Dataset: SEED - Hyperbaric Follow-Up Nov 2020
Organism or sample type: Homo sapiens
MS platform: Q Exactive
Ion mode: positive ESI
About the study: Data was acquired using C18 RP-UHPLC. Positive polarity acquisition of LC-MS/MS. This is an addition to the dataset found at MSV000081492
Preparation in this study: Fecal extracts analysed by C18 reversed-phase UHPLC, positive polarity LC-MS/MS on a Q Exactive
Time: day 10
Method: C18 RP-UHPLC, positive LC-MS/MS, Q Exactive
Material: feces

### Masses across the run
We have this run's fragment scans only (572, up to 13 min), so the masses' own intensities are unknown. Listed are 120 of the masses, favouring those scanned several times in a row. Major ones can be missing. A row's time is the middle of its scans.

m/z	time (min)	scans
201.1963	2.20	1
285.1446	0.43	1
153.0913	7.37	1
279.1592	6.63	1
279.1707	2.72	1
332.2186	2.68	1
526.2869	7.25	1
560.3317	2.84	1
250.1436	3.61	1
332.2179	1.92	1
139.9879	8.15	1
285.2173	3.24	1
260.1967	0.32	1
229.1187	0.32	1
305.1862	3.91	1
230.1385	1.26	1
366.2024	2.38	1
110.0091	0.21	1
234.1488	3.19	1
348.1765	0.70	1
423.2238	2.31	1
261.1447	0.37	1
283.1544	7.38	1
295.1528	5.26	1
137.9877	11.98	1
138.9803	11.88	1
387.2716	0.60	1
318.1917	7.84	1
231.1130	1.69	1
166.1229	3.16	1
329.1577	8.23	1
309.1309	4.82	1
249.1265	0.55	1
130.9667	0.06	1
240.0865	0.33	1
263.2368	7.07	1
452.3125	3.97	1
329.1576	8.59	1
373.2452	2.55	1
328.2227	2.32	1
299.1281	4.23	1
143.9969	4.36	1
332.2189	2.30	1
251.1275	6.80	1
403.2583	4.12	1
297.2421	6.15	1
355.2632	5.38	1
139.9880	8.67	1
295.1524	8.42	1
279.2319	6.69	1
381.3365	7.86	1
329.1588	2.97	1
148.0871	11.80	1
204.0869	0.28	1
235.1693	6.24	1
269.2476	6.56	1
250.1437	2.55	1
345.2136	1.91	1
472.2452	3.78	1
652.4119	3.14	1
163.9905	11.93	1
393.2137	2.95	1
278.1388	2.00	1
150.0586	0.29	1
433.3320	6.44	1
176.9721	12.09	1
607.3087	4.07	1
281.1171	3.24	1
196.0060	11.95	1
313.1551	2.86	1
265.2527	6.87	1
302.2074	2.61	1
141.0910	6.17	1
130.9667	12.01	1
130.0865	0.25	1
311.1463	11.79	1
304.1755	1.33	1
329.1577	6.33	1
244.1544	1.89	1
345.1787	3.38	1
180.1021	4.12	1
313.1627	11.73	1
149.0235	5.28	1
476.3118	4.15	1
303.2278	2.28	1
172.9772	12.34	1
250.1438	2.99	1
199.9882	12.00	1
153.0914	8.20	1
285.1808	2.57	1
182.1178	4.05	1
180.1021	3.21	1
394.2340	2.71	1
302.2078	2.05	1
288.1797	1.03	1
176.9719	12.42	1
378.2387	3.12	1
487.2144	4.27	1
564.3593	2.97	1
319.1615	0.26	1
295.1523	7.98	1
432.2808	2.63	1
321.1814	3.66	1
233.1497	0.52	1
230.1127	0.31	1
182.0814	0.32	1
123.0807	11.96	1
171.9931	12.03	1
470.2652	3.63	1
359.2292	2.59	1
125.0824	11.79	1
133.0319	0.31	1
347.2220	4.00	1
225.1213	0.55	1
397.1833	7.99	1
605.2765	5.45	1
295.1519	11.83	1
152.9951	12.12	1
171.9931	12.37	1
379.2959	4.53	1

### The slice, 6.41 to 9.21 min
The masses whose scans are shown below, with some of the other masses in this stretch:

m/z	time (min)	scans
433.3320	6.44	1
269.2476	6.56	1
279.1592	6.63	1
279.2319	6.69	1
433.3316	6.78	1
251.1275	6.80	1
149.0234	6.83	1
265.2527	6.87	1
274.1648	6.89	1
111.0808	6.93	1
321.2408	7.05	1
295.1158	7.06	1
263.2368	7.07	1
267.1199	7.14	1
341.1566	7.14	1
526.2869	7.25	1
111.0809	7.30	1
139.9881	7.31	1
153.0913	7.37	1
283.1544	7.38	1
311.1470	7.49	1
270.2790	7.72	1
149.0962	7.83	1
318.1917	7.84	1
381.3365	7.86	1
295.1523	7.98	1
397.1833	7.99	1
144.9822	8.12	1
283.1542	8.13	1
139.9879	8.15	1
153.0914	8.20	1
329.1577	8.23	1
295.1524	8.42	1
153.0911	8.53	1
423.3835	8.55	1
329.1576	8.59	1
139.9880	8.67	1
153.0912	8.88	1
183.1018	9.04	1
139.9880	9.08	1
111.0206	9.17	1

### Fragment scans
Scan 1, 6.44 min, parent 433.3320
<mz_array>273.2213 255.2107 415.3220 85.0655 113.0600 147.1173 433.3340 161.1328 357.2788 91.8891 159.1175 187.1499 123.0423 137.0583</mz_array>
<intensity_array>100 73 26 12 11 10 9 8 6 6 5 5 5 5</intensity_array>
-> Tentatively Barbourgenin, CC1C2C(CC3C4CCC5CC(O)CCC5(C)C4CCC32C)OC12CCC(CO)CO2 or a related isomer (C27H44O4, [M+H]+).
Chance of each structure for C27H44O4 [M+H]+: Barbourgenin, CC1C2C(CC3C4CCC5CC(O)CCC5(C)C4CCC32C)OC12CCC(CO)CO2: 0.05; CC1C2C(CC3C4CCC5CC(O)CCC5(C)C4CCC32C)OC12CCC(C)(O)CO2: 0.05; CC1COC2(OC3CC4C5CCC6CC(O)CCC6(C)C5CCC4(C)C3C2C)C(O)C1: 0.04; CC1COC(C2(O)OC3CC4C5CCC6CC(O)CCC6(C)C5CCC4(C)C3C2C)C1: 0.03; none of these: 0.83
Peak formulas, by exact mass: 85.0655 C5H9O+; 113.0600 C6H9O2+; 147.1173 C11H15+; 159.1175 C12H15+; 161.1328 C12H17+; 255.2107 C19H27+; 273.2213 C19H29O+; 357.2788 C24H37O2+ (loss of C3H8O2); 415.3220 C27H43O3+ (loss of H2O); 433.3340 C27H45O4+ precursor

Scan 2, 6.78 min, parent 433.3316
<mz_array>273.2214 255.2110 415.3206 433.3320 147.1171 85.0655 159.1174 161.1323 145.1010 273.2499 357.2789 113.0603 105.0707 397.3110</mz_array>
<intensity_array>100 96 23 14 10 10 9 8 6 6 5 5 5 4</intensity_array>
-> Tentatively Barbourgenin, CC1C2C(CC3C4CCC5CC(O)CCC5(C)C4CCC32C)OC12CCC(CO)CO2 or a related isomer (C27H44O4, [M+H]+).
Chance of each structure for C27H44O4 [M+H]+: Barbourgenin, CC1C2C(CC3C4CCC5CC(O)CCC5(C)C4CCC32C)OC12CCC(CO)CO2: 0.05; CC1C2C(CC3C4CCC5CC(O)CCC5(C)C4CCC32C)OC12CCC(C)(O)CO2: 0.05; CC1COC2(OC3CC4C5CCC6CC(O)CCC6(C)C5CCC4(C)C3C2C)C(O)C1: 0.04; CC1COC(C2(O)OC3CC4C5CCC6CC(O)CCC6(C)C5CCC4(C)C3C2C)C1: 0.03; none of these: 0.83
Peak formulas, by exact mass: 85.0655 C5H9O+; 105.0707 C8H9+; 113.0603 C6H9O2+; 145.1010 C11H13+; 147.1171 C11H15+; 159.1174 C12H15+; 161.1323 C12H17+; 255.2110 C19H27+; 273.2214 C19H29O+; 357.2789 C24H37O2+ (loss of C3H8O2); 397.3110 C27H41O2+ (loss of 2 H2O); 415.3206 C27H43O3+ (loss of H2O); 433.3320 C27H45O4+ precursor

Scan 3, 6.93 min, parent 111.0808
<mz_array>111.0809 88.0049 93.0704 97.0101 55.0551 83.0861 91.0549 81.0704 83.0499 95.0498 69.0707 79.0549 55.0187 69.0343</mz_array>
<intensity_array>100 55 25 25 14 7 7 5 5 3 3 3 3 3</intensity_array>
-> Ion C7H11O+, likely [M+H]+ of C7H10O; structure open.

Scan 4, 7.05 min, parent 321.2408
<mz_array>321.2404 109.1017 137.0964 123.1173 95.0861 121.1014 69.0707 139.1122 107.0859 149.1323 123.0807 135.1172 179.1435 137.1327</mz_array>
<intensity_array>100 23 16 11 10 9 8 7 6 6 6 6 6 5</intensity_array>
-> Tentative composition C18H34NaO3+. This spectrum alone may not be enough to confirm it.
Peak formulas, by exact mass: 69.0707 C5H9+; 95.0861 C7H11+; 107.0859 C8H11+; 109.1017 C8H13+; 121.1014 C9H13+; 123.0807 C8H11O+; 123.1173 C9H15+; 135.1172 C10H15+; 137.0964 C9H13O+; 137.1327 C10H17+; 139.1122 C9H15O+; 149.1323 C11H17+; 179.1435 C12H19O+; 321.2404 C18H34NaO3+ precursor

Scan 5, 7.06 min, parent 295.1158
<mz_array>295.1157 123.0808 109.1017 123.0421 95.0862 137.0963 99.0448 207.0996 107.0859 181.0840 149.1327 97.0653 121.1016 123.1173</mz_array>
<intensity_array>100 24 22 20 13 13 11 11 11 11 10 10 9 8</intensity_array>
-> Tentative composition C13H20NaO6+.
Peak formulas, by exact mass: 95.0862 C7H11+; 97.0653 C6H9O+; 99.0448 C5H7O2+; 107.0859 C8H11+; 109.1017 C8H13+; 121.1016 C9H13+; 123.0421 C5H8NaO2+; 123.0808 C8H11O+; 123.1173 C9H15+; 137.0963 C9H13O+; 149.1327 C11H17+; 181.0840 C8H14NaO3+; 207.0996 C10H16NaO3+ (loss of C3H4O3); 295.1157 C13H20NaO6+ precursor

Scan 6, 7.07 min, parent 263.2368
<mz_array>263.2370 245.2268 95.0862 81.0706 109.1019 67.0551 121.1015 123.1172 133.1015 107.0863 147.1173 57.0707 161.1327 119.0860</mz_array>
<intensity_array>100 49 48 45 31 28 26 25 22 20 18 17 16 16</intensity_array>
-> Composition C18H31O+; not identified further. Likely class: Fatty Acyls.
Peak formulas, by exact mass: 57.0707 C4H9+; 67.0551 C5H7+; 81.0706 C6H9+; 95.0862 C7H11+; 107.0863 C8H11+; 109.1019 C8H13+; 119.0860 C9H11+; 121.1015 C9H13+; 123.1172 C9H15+; 133.1015 C10H13+; 147.1173 C11H15+; 161.1327 C12H17+; 245.2268 C18H29+ (loss of H2O); 263.2370 C18H31O+ precursor

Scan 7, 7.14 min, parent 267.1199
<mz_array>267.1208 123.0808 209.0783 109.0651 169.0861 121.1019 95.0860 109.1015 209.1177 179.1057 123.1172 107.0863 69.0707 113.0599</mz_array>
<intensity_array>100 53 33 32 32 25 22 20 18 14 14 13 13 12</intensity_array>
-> Ion C12H20NaO5+, likely [M+Na]+ of C12H20O5; structure open.
Peak formulas, by exact mass: 69.0707 C5H9+; 95.0860 C7H11+; 107.0863 C8H11+; 109.0651 C7H9O+; 109.1015 C8H13+; 113.0599 C6H9O2+; 121.1019 C9H13+; 123.0808 C8H11O+; 123.1172 C9H15+; 169.0861 C9H13O3+ (loss of C3H7NaO2); 209.0783 C9H14NaO4+ (loss of C3H6O); 209.1177 C12H17O3+; 267.1208 C12H20NaO5+ precursor

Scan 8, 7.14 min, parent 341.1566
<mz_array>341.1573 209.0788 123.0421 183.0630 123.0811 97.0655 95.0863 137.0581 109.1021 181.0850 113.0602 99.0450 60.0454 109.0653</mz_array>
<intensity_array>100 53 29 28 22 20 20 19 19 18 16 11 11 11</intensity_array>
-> Ion C15H26NaO7+, likely [M+Na]+ of C15H26O7; structure open.
Peak formulas, by exact mass: 95.0863 C7H11+; 97.0655 C6H9O+; 99.0450 C5H7O2+; 109.0653 C7H9O+; 109.1021 C8H13+; 113.0602 C6H9O2+; 123.0421 C5H8NaO2+; 123.0811 C8H11O+; 137.0581 C6H10NaO2+; 183.0630 C7H12NaO4+; 209.0788 C9H14NaO4+; 341.1573 C15H26NaO7+ precursor

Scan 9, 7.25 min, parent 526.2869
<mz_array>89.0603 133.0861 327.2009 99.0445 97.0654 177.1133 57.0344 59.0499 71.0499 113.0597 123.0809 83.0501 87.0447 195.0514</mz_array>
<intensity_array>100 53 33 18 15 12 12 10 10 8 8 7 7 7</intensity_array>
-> By mass alone: 133.0861 C6H13O3+, 123.0809 C8H11O+, 113.0597 C6H9O2+, 99.0445 C5H7O2+, 97.0654 C6H9O+, 89.0603 C4H9O2+, 87.0447 C4H7O2+, 71.0499 C4H7O+. Commonly read as 133.0861 (polyethylene glycol unit), 89.0603 (polyethylene glycol unit), though other structures fit. No formula scored well. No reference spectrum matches.

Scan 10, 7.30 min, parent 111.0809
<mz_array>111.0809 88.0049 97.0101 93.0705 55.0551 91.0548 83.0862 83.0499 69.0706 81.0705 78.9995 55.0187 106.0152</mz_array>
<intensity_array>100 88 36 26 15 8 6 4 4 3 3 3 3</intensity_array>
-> Ion C7H11O+, likely [M+H]+ of C7H10O; structure open.

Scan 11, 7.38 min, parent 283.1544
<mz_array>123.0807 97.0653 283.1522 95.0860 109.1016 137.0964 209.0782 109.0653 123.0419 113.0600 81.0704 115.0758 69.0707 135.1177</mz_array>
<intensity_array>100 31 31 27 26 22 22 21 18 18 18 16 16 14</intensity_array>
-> Ion C15H23O5+, likely [M+H]+ of C15H22O5; structure open.
Chance of each structure for C15H22O5 [M+H]+: artemisinin, CC1CCC2C(C)C(=O)OC3OC4(C)CCC1C32OO4: 0.34; CC(C=CC1(O)C2(C)COC1(C)CC(O)C2)=CC(=O)O: 0.09; CC1CCC23OOC(C)(O2)C2OC3(C1)C(C)C(=O)C2C: 0.05; none of these: 0.52
Peak formulas, by exact mass: 69.0707 C5H9+; 81.0704 C6H9+; 95.0860 C7H11+; 97.0653 C6H9O+; 109.0653 C7H9O+; 109.1016 C8H13+; 113.0600 C6H9O2+; 115.0758 C6H11O2+; 123.0807 C8H11O+; 135.1177 C10H15+; 137.0964 C9H13O+; 283.1522 C15H23O5+ precursor

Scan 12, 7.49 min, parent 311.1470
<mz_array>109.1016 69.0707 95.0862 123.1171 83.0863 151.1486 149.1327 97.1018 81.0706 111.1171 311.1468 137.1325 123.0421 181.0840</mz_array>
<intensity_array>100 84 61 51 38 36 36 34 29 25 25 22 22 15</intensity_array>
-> Ion C14H24NaO6+, likely [M+Na]+ of C14H24O6; structure open.
Peak formulas, by exact mass: 69.0707 C5H9+; 81.0706 C6H9+; 83.0863 C6H11+; 95.0862 C7H11+; 97.1018 C7H13+; 109.1016 C8H13+; 111.1171 C8H15+; 123.0421 C5H8NaO2+; 123.1171 C9H15+; 137.1325 C10H17+; 149.1327 C11H17+; 151.1486 C11H19+; 181.0840 C8H14NaO3+; 311.1468 C14H24NaO6+ precursor

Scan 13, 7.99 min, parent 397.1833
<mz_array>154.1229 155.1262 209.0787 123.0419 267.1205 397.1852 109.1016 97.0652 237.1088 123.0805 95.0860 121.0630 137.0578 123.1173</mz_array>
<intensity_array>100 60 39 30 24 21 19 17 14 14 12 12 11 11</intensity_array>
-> By mass alone: 154.1229 C9H16NO+, 123.1173 C9H15+, 123.0805 C8H11O+, 109.1016 C8H13+, 97.0652 C6H9O+, 95.0860 C7H11+. No formula scored well. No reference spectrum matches.

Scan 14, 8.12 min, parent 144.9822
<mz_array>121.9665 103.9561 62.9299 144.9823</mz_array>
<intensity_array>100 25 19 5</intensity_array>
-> Likely inorganic or metal-containing ion.

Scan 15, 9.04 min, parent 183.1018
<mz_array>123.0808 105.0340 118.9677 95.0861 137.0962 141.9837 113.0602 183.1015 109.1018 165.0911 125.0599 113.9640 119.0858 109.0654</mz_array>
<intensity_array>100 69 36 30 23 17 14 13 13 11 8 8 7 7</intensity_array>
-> Ion C10H15O3+, likely [M+H]+ of C10H14O3; structure open.
Peak formulas, by exact mass: 95.0861 C7H11+ (loss of C3H4O3); 105.0340 C7H5O+; 109.0654 C7H9O+ (loss of C3H6O2); 109.1018 C8H13+ (loss of C2H2O3); 113.0602 C6H9O2+ (loss of C4H6O); 119.0858 C9H11+ (loss of CH2O2 + H2O); 123.0808 C8H11O+ (loss of C2H4O2); 125.0599 C7H9O2+ (loss of C3H6O); 137.0962 C9H13O+ (loss of CH2O2); 165.0911 C10H13O2+ (loss of H2O); 183.1015 C10H15O3+ precursor

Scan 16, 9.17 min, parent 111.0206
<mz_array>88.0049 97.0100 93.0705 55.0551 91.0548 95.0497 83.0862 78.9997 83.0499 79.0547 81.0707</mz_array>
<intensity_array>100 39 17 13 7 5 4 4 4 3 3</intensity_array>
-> No formula scored well. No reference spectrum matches.

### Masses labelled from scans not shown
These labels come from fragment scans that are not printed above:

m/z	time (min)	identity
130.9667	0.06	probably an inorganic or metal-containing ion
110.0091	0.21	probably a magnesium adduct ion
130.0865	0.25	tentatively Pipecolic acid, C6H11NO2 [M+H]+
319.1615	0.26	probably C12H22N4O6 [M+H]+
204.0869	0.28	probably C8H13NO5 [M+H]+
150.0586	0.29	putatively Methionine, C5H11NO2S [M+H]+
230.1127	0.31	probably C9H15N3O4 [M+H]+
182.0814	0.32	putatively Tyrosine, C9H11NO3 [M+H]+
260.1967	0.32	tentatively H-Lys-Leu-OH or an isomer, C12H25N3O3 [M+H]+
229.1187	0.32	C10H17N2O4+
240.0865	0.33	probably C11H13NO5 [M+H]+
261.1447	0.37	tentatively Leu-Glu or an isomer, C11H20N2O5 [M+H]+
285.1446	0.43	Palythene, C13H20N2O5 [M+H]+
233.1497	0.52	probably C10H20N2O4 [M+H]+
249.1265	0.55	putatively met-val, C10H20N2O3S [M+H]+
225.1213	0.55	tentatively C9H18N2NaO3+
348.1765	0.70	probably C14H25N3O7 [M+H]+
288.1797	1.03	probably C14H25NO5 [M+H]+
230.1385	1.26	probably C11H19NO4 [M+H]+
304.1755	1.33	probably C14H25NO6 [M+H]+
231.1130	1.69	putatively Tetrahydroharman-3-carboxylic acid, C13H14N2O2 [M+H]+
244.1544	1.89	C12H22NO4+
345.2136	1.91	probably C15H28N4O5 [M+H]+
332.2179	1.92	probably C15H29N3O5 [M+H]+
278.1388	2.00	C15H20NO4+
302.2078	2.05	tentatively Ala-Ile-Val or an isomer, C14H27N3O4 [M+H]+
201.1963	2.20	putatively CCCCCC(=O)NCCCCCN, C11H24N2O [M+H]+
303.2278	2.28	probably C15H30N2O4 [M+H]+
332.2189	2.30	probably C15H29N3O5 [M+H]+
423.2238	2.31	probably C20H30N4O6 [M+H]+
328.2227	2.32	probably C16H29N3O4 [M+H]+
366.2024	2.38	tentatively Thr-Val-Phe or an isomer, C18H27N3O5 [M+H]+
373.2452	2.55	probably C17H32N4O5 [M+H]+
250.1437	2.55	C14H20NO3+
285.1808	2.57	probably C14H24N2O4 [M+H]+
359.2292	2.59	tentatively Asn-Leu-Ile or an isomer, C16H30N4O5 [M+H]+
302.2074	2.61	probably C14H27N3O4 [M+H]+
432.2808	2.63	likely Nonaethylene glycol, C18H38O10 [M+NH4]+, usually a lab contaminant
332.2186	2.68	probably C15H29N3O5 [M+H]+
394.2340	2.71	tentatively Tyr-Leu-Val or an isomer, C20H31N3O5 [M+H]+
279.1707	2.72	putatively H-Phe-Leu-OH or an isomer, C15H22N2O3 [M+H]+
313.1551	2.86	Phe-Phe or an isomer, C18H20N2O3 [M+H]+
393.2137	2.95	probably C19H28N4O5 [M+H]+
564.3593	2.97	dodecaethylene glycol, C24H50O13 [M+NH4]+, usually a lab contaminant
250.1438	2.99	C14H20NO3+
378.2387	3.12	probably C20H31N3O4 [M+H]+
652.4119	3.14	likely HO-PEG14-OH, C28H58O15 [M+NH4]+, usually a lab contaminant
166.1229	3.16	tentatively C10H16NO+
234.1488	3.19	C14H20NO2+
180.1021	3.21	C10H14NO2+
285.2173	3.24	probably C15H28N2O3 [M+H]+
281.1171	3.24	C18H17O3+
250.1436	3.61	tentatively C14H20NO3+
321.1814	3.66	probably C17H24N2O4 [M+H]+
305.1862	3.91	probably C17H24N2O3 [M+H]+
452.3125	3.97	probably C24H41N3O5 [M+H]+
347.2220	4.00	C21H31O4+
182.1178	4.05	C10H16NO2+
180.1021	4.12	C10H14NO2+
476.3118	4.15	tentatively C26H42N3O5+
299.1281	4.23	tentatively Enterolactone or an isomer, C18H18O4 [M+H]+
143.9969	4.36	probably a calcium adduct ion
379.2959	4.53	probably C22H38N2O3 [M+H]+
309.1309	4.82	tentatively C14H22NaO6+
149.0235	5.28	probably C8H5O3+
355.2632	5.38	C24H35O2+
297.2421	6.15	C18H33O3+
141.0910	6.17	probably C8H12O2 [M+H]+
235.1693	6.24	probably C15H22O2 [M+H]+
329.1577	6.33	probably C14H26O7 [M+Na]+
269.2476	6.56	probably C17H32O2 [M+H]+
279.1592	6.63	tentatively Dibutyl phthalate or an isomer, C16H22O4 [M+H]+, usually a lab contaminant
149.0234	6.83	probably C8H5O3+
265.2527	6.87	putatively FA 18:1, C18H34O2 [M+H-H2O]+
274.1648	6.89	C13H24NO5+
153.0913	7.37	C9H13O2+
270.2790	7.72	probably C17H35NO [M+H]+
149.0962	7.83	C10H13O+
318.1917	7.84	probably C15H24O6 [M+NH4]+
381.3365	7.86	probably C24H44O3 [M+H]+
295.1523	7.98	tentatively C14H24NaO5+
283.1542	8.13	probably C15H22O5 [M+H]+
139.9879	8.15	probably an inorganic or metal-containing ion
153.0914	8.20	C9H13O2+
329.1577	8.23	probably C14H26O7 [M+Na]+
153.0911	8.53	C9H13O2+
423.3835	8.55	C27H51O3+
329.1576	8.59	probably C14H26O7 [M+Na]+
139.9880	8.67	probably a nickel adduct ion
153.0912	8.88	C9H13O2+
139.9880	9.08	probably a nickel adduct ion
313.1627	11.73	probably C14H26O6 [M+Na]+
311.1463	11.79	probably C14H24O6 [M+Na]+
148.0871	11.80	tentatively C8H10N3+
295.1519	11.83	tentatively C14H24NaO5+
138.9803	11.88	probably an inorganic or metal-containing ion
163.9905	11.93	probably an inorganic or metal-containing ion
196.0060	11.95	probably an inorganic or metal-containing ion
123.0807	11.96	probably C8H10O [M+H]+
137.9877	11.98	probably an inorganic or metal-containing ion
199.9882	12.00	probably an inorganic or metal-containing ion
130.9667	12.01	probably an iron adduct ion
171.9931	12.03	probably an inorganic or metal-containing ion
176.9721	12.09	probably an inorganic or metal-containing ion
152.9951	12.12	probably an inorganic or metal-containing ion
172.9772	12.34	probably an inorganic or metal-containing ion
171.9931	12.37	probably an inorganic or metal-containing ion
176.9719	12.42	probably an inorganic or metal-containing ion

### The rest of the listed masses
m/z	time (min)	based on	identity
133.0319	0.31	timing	probably [M+H-NH3]+ of the molecule that gives 150.0586 (putatively Methionine)
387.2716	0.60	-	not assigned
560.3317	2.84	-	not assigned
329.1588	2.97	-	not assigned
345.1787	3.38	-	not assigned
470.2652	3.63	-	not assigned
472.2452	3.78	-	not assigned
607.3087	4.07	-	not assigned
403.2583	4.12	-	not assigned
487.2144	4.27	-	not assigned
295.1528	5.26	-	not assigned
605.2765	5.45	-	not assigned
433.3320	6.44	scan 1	tentatively Barbourgenin or an isomer, C27H44O4 [M+H]+
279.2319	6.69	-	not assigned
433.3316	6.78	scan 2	tentatively Barbourgenin or an isomer, C27H44O4 [M+H]+
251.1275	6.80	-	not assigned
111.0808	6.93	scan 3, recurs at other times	probably C7H10O [M+H]+ (perhaps background, or a peak's tail)
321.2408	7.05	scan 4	tentatively C18H34NaO3+
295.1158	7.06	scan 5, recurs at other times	tentatively C13H20NaO6+ (perhaps background, or a peak's tail)
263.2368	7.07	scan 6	C18H31O+
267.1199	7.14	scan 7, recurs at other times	probably C12H20O5 [M+Na]+ (perhaps background, or a peak's tail)
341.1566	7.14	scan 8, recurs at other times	probably C15H26O7 [M+Na]+ (perhaps background, or a peak's tail)
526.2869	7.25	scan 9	not assigned
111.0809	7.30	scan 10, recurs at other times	probably C7H10O [M+H]+ (perhaps background, or a peak's tail)
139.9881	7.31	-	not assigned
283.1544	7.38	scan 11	probably C15H22O5 [M+H]+
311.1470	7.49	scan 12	probably C14H24O6 [M+Na]+
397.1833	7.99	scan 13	not assigned
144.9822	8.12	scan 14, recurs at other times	probably an inorganic or metal-containing ion (perhaps background, or a peak's tail)
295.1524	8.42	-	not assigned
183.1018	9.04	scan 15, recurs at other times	probably C10H14O3 [M+H]+ (perhaps background, or a peak's tail)
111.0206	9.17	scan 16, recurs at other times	not assigned (perhaps background, or a peak's tail)
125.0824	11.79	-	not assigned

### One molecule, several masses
- At 0.29 min, 2 masses probably come from one molecule, putatively Methionine (C5H11NO2S): 150.0586 [M+H]+ and 133.0319 [M+H-NH3]+.